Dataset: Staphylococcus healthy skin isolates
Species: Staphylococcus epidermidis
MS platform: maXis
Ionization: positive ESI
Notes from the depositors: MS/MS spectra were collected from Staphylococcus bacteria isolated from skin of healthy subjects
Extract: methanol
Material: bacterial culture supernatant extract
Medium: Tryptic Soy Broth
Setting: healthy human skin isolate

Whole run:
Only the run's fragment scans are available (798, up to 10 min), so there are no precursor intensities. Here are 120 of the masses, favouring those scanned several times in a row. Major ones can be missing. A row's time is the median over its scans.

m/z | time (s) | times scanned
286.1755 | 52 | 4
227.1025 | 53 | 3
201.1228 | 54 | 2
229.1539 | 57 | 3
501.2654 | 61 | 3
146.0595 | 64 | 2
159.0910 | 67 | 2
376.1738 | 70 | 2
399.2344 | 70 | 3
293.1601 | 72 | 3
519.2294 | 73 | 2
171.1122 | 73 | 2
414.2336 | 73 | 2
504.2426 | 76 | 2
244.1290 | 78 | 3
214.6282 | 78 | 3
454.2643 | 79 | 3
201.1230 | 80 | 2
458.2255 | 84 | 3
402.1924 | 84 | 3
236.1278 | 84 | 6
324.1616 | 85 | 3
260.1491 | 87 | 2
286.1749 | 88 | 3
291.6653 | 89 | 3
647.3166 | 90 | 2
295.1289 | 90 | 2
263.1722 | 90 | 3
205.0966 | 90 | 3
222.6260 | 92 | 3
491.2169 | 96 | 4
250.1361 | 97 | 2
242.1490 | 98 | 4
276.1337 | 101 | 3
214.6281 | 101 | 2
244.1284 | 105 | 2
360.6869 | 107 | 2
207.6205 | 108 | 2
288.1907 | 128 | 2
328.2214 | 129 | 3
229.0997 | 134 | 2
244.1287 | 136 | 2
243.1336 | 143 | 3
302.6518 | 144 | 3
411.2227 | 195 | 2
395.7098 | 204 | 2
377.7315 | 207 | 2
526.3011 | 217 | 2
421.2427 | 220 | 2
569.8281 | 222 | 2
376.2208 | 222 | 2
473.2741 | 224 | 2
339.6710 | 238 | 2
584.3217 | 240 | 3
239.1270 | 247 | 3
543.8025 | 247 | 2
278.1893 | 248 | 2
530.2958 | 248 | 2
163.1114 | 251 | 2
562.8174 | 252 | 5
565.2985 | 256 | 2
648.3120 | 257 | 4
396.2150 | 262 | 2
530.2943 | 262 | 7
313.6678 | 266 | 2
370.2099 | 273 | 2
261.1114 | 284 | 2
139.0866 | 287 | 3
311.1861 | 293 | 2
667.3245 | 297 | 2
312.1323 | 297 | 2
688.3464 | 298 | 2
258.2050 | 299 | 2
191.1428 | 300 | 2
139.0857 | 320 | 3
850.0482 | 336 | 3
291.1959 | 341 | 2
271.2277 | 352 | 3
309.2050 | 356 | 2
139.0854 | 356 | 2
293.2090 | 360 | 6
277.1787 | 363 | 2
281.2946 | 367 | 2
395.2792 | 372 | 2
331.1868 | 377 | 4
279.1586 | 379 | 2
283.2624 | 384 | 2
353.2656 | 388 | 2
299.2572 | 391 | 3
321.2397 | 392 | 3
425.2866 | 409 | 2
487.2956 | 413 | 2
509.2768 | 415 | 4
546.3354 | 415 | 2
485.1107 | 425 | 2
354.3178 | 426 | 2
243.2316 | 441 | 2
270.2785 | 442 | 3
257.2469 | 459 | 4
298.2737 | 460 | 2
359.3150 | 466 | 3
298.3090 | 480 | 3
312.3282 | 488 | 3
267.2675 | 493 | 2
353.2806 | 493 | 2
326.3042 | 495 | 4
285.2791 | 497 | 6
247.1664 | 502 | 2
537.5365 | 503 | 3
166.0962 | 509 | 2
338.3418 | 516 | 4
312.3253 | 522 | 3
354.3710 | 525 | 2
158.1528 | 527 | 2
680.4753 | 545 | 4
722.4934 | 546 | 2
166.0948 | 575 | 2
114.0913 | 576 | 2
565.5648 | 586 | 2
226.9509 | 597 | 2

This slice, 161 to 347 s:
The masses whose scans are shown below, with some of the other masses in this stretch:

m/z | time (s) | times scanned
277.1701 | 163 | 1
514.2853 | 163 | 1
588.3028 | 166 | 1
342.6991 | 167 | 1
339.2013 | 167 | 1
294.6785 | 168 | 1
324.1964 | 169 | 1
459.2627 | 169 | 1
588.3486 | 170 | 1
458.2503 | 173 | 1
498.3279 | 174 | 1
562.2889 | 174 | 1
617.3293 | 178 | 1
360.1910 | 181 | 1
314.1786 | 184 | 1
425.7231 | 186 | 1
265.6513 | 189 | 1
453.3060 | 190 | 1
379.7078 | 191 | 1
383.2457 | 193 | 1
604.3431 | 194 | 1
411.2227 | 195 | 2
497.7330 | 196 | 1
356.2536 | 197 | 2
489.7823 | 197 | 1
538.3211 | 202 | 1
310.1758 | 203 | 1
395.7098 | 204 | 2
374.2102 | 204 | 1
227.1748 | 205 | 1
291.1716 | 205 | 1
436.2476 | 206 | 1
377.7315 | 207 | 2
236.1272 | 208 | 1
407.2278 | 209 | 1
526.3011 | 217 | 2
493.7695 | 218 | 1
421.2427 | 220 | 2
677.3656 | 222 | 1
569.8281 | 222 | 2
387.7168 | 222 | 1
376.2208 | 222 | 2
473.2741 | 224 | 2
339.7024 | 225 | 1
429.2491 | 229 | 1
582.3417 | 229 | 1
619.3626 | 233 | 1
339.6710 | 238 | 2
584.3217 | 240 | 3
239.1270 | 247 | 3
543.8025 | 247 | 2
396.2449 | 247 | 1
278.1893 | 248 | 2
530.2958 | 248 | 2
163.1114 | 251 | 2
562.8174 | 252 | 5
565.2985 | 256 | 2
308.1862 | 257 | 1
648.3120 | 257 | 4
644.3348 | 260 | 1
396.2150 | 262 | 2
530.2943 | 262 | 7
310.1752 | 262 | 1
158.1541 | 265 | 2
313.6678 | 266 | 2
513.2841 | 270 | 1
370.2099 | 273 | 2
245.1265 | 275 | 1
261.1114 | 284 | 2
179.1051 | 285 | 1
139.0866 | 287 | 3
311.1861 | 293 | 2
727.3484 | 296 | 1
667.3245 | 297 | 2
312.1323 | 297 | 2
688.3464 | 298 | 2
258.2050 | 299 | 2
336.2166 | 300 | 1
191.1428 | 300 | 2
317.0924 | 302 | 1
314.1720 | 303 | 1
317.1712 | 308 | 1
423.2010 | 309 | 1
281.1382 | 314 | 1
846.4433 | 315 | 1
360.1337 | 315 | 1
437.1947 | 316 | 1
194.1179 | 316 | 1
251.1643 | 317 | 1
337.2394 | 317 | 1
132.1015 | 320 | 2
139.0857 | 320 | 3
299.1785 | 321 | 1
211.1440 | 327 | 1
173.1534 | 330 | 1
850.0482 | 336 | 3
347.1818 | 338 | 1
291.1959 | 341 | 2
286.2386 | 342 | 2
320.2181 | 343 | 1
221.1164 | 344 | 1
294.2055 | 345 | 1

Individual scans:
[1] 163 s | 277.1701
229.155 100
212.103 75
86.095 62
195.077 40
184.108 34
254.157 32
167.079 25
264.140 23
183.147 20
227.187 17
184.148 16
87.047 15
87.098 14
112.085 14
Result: Fragments with one fitting formula: 86.095 C5H12N+. Often a marker: 86.095 (leucine or isoleucine immonium); isomers are possible.

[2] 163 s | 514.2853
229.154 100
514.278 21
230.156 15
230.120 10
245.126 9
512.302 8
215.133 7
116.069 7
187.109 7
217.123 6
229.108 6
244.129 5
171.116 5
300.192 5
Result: Likely formula C23H39N5O8 ([M+H]+, ion C23H40N5O8+). This scan alone may not settle the call. Confidence 0.89.

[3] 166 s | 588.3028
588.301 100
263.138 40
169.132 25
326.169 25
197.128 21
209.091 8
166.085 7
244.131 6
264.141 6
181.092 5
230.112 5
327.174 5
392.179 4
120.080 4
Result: [M+H]+ of C29H41N5O8; probably CC(C)C(NC(=O)C1CCCN1)C(=O)NC(CCC(=O)O)C(=O)N1CCCC1C(=O)NC(Cc1ccccc1)C(=O)O or a near isomer. Confidence 0.78. Likely class: Polypeptides.

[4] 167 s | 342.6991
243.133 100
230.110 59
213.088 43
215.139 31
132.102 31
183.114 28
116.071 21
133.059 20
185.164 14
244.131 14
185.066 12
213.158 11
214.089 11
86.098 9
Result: Fragments with one fitting formula: 116.071 C5H10NO2+, 86.098 C5H12N+.

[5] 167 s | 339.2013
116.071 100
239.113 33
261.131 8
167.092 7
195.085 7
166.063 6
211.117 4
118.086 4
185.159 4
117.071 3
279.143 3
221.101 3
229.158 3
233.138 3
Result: Best ion formula, uncertain: C16H27N4O4+. Confidence 0.77.

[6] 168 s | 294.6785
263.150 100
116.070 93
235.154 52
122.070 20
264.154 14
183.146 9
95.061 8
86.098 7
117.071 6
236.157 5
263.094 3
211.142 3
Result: No annotation.

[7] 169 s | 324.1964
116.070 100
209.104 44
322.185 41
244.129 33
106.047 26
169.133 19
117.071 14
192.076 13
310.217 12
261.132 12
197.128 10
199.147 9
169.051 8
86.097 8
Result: Fragments with one fitting formula: 116.070 C5H10NO2+, 86.097 C5H12N+.

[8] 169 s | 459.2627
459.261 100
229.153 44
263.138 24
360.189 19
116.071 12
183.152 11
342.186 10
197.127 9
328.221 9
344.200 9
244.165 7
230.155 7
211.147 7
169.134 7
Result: Best ion formula, uncertain: C21H39N4O5S+. Confidence 0.56.

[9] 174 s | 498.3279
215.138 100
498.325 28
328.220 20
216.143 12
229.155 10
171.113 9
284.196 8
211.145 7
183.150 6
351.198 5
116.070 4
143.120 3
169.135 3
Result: Likely formula C24H43N5O6 ([M+H]+, ion C24H44N5O6+). Confidence 0.83.

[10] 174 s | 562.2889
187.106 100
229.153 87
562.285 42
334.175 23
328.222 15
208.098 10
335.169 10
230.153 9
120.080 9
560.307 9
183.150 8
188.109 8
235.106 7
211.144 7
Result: Formula candidates: C32H40N3O6+ 0.22.

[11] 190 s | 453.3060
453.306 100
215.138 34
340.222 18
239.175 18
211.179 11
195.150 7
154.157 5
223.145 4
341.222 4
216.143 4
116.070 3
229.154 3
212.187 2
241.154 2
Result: Likely formula C23H40N4O5 ([M+H]+, ion C23H41N4O5+). Confidence 0.74.

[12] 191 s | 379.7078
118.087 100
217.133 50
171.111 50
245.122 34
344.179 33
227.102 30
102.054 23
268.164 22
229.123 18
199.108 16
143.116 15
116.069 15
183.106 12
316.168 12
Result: Fragments with one fitting formula: 118.087 C5H12NO2+, 116.069 C5H10NO2+, 102.054 C4H8NO2+.

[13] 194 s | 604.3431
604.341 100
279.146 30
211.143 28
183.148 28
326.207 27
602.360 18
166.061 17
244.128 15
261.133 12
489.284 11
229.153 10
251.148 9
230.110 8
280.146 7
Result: Likely formula C29H45N7O7 ([M+H]+, ion C29H46N7O7+). Confidence 0.91. Likely class: Polypeptides. This scan alone may not settle the call.

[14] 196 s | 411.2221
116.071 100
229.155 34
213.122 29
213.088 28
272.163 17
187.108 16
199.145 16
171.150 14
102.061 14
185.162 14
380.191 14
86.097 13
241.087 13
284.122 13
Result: Fragments with one fitting formula: 116.071 C5H10NO2+, 86.097 C5H12N+.

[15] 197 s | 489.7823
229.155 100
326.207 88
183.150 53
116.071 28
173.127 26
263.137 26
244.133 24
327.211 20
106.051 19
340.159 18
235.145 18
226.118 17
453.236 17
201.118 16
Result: Fragments with one fitting formula: 116.071 C5H10NO2+.

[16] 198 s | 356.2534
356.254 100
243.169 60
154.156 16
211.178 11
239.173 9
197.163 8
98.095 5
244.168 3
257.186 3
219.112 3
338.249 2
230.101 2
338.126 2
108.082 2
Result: Likely formula C18H33N3O4 ([M+H]+, ion C18H34N3O4+). Confidence 0.74. Likely class: Carboxylic acids and derivatives. This scan alone may not settle the call.

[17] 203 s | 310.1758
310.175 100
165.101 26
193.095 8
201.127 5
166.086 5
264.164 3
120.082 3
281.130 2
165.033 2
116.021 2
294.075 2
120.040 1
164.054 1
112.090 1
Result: Likely formula C15H23N3O4 ([M+H]+, ion C15H24N3O4+). Confidence 0.83.

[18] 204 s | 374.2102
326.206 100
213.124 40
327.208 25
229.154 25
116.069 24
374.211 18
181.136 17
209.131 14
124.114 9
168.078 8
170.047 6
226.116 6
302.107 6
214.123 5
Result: Precursor loses CH4S to 326.206. Fragments with one fitting formula: 116.069 C5H10NO2+.

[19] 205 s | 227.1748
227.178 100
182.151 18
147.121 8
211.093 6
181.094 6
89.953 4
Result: Best ion formula, uncertain: C12H23N2O2+. This scan alone may not settle the call.

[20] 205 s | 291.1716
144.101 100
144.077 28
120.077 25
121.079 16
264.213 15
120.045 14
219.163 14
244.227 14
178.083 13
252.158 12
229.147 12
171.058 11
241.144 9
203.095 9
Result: The ion is C16H23N2O3+. This scan alone may not settle the call. Confidence 0.96.
Ranked candidates for C16H24N2O4 [M+H-H2O]+: Bestatin, CC(C)CC(NC(=O)C(O)C(N)Cc1ccccc1)C(=O)O, p=0.10; none of these, p=0.90

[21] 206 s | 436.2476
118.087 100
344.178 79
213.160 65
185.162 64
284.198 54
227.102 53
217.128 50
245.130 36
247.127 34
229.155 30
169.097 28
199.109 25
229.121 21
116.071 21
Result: Fragments with one fitting formula: 118.087 C5H12NO2+, 116.071 C5H10NO2+.

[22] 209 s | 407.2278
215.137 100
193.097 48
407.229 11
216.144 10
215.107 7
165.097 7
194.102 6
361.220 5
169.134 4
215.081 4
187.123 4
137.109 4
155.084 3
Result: Formula candidates: C20H31N4O5+ 0.21.

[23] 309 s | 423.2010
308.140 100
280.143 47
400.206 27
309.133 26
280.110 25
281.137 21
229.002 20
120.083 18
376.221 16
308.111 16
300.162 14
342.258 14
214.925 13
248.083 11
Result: Likely formula C23H26N4O4 ([M+H]+, ion C23H27N4O4+). Confidence 0.89. Likely class: Carboxylic acids and derivatives. This scan alone may not settle the call.
Ranked candidates for C23H26N4O4 [M+H]+: CCC(C)C(NC(=O)c1cc2c(cn1)[nH]c1ccccc12)C(=O)N1CCCC1C(=O)O, p=0.15; CC(C)CC(NC(=O)c1cc2c(cn1)[nH]c1ccccc12)C(=O)N1CCCC1C(=O)O, p=0.12; none of these, p=0.73

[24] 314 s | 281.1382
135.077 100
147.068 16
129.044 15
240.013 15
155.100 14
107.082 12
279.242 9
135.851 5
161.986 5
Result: The ion is C15H21O5+. This scan alone may not settle the call. Some main peaks are unassigned, so the spectrum may be mixed.

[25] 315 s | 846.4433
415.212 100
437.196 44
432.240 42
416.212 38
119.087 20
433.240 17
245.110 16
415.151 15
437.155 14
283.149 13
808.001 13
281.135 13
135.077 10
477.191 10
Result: Best ion formula, uncertain: C48H64NO12+. Another ion of the same compound would help confirm this. Confidence 0.75.

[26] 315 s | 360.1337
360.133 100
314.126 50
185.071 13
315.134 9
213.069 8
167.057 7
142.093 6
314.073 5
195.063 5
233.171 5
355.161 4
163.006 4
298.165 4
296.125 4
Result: Precursor loses CH2O2 to 314.126. Tentatively O=C(NC(Cc1ccccc1)C(=O)O)c1nccc2c1[nH]c1ccccc12 (C21H17N3O3, [M+H]+). Confidence 0.69. Likely class: Carboxylic acids and derivatives. This scan alone may not settle the call.
Ranked candidates for C21H17N3O3 [M+H]+: O=C(NC(Cc1ccccc1)C(=O)O)c1nccc2c1[nH]c1ccccc12, p=0.69; O=C(NC(Cc1ccccc1)C(=O)O)c1cc2c(cn1)[nH]c1ccccc12, p=0.06; none of these, p=0.25

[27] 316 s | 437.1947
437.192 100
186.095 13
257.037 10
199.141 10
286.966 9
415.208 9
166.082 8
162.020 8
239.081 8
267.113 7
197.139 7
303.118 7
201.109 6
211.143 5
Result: Best ion formula, uncertain: C24H30NaO6+. Another ion of the same compound would help confirm this.

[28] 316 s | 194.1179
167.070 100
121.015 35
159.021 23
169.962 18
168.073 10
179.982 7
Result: Best ion formula, uncertain: C11H16NO2+. Another ion of the same compound would help confirm this.

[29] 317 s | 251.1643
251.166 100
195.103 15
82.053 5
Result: Precursor loses C4H8 to 195.103. Best ion formula, uncertain: C15H23O3+. This scan alone may not settle the call. Confidence 0.87.

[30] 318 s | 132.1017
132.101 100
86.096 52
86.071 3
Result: Precursor loses CH2O2 to 86.096. Likely formula C6H13NO2 ([M+H]+, ion C6H14NO2+). Confidence 0.87. Likely class: Carboxylic acids and derivatives. This scan alone may not settle the call.

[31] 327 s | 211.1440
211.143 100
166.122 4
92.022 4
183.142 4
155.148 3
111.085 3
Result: Precursor loses CH3NO to 166.122. The ion is C11H19N2O2+. This scan alone may not settle the call.

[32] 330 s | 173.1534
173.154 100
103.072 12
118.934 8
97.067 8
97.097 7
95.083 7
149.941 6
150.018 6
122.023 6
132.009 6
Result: Best ion formula, uncertain: C10H21O2+.

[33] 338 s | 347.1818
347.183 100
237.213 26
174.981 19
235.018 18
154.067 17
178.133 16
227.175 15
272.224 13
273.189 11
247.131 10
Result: Best ion formula, uncertain: C18H28NaO5+. Another ion of the same compound would help confirm this.

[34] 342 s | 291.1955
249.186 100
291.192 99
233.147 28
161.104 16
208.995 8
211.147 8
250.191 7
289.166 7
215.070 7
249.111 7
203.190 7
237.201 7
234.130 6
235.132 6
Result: Precursor loses C2H2O to 249.186. Best ion formula, uncertain: C18H27O3+. This scan alone may not settle the call. Confidence 0.88.

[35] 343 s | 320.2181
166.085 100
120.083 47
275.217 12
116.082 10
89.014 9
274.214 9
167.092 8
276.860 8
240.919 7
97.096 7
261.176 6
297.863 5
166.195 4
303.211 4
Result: Tentatively Phe-C10:0, CCCCCCCCCC(=O)NC(Cc1ccccc1)C(=O)O (C19H29NO3, [M+H]+). Confidence 0.52. Likely class: Carboxylic acids and derivatives.
Ranked candidates for C19H29NO3 [M+H]+: Phe-C10:0, CCCCCCCCCC(=O)NC(Cc1ccccc1)C(=O)O, p=0.52; 2-(3,7-dimethyloctanoylamino)-3-phenylpropanoic acid, CC(C)CCCC(C)CC(=O)NC(Cc1ccccc1)C(=O)O, p=0.11; none of these, p=0.37

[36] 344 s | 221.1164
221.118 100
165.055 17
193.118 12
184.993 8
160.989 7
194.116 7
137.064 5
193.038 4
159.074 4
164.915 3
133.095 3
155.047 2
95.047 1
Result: Precursor loses C4H8 to 165.055. The ion is C13H17O3+. This scan alone may not settle the call.

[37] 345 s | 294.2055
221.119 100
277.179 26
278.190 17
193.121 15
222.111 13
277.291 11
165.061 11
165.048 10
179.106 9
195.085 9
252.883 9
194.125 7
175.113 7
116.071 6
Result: Precursor loses NH3 to 277.179. Likely formula C17H27NO3 ([M+H]+, ion C17H28NO3+). Confidence 0.75.

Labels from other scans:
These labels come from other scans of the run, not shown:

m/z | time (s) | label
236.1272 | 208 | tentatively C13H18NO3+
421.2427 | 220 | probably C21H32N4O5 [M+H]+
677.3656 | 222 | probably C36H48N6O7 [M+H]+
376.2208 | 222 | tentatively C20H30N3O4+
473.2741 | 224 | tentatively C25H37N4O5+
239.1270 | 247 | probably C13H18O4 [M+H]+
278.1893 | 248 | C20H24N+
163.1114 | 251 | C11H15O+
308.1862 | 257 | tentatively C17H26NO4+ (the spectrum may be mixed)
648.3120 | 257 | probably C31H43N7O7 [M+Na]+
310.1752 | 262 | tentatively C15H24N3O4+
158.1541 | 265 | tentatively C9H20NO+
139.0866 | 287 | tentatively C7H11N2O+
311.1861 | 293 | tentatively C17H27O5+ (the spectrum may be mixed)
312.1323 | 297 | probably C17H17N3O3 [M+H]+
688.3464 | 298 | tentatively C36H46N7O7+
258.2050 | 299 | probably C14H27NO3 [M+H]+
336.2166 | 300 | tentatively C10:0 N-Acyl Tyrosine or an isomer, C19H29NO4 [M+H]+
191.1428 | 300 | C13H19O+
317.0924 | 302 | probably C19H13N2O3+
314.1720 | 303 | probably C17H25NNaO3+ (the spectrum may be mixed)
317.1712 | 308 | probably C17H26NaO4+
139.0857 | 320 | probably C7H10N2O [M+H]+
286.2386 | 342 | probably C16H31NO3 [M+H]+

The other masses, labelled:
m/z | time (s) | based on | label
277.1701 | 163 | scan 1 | unassigned
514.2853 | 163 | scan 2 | probably C23H39N5O8 [M+H]+
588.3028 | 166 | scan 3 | likely CC(C)C(NC(=O)C1CCCN1)C(=O)NC(CCC(=O)O)C(=O)N1CCCC1C(=O)NC(Cc1ccccc1)C(=O)O or an isomer, C29H41N5O8 [M+H]+
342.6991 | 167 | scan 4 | unassigned
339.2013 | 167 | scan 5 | tentatively C16H27N4O4+
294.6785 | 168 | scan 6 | unassigned
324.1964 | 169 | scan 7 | unassigned
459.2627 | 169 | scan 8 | tentatively C21H39N4O5S+
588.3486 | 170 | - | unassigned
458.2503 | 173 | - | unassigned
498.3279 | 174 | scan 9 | probably C24H43N5O6 [M+H]+
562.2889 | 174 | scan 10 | unassigned
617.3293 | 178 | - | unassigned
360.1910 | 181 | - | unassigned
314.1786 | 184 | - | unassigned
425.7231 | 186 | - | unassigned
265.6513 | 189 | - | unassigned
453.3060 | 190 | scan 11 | probably C23H40N4O5 [M+H]+
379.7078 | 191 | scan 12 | unassigned
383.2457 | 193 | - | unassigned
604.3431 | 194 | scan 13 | probably C29H45N7O7 [M+H]+
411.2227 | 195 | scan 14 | unassigned
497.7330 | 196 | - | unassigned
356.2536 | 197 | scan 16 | probably C18H33N3O4 [M+H]+
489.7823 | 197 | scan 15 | unassigned
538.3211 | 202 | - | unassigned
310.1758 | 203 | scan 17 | probably C15H23N3O4 [M+H]+
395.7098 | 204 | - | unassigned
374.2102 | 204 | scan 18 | unassigned
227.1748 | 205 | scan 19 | tentatively C12H23N2O2+
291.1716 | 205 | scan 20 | probably C16H23N2O3+
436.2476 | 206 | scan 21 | unassigned
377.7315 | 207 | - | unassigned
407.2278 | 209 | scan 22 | unassigned
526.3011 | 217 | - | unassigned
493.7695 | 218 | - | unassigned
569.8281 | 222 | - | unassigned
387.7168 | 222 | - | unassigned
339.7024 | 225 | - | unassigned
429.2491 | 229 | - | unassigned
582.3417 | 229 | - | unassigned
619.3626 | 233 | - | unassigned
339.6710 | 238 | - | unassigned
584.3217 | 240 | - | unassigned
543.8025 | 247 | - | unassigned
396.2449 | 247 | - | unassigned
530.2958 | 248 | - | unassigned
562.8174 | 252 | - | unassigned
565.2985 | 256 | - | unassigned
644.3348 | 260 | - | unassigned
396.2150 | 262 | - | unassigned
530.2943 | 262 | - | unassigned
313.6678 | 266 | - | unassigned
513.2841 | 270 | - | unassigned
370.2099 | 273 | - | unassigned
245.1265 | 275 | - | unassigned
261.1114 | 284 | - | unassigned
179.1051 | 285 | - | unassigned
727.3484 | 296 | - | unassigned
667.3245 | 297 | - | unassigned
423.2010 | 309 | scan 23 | probably C23H26N4O4 [M+H]+
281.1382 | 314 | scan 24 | probably C15H21O5+ (the spectrum may be mixed)
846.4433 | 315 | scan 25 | tentatively C48H64NO12+
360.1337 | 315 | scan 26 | tentatively O=C(NC(Cc1ccccc1)C(=O)O)c1nccc2c1[nH]c1ccccc12, C21H17N3O3 [M+H]+
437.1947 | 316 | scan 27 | tentatively C24H30NaO6+
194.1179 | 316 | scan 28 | tentatively C11H16NO2+
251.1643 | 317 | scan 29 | tentatively C15H23O3+
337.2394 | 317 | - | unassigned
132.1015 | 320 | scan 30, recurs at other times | probably C6H13NO2 [M+H]+ (perhaps background, or a peak's tail)
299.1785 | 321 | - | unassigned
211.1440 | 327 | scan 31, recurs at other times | probably C11H19N2O2+ (perhaps background, or a peak's tail)
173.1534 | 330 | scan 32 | tentatively C10H21O2+
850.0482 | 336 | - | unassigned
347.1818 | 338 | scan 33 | tentatively C18H28NaO5+
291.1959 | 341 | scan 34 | tentatively C18H27O3+
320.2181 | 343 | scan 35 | tentatively Phe-C10:0, C19H29NO3 [M+H]+
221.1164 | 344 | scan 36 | probably C13H17O3+
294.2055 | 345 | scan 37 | probably C17H27NO3 [M+H]+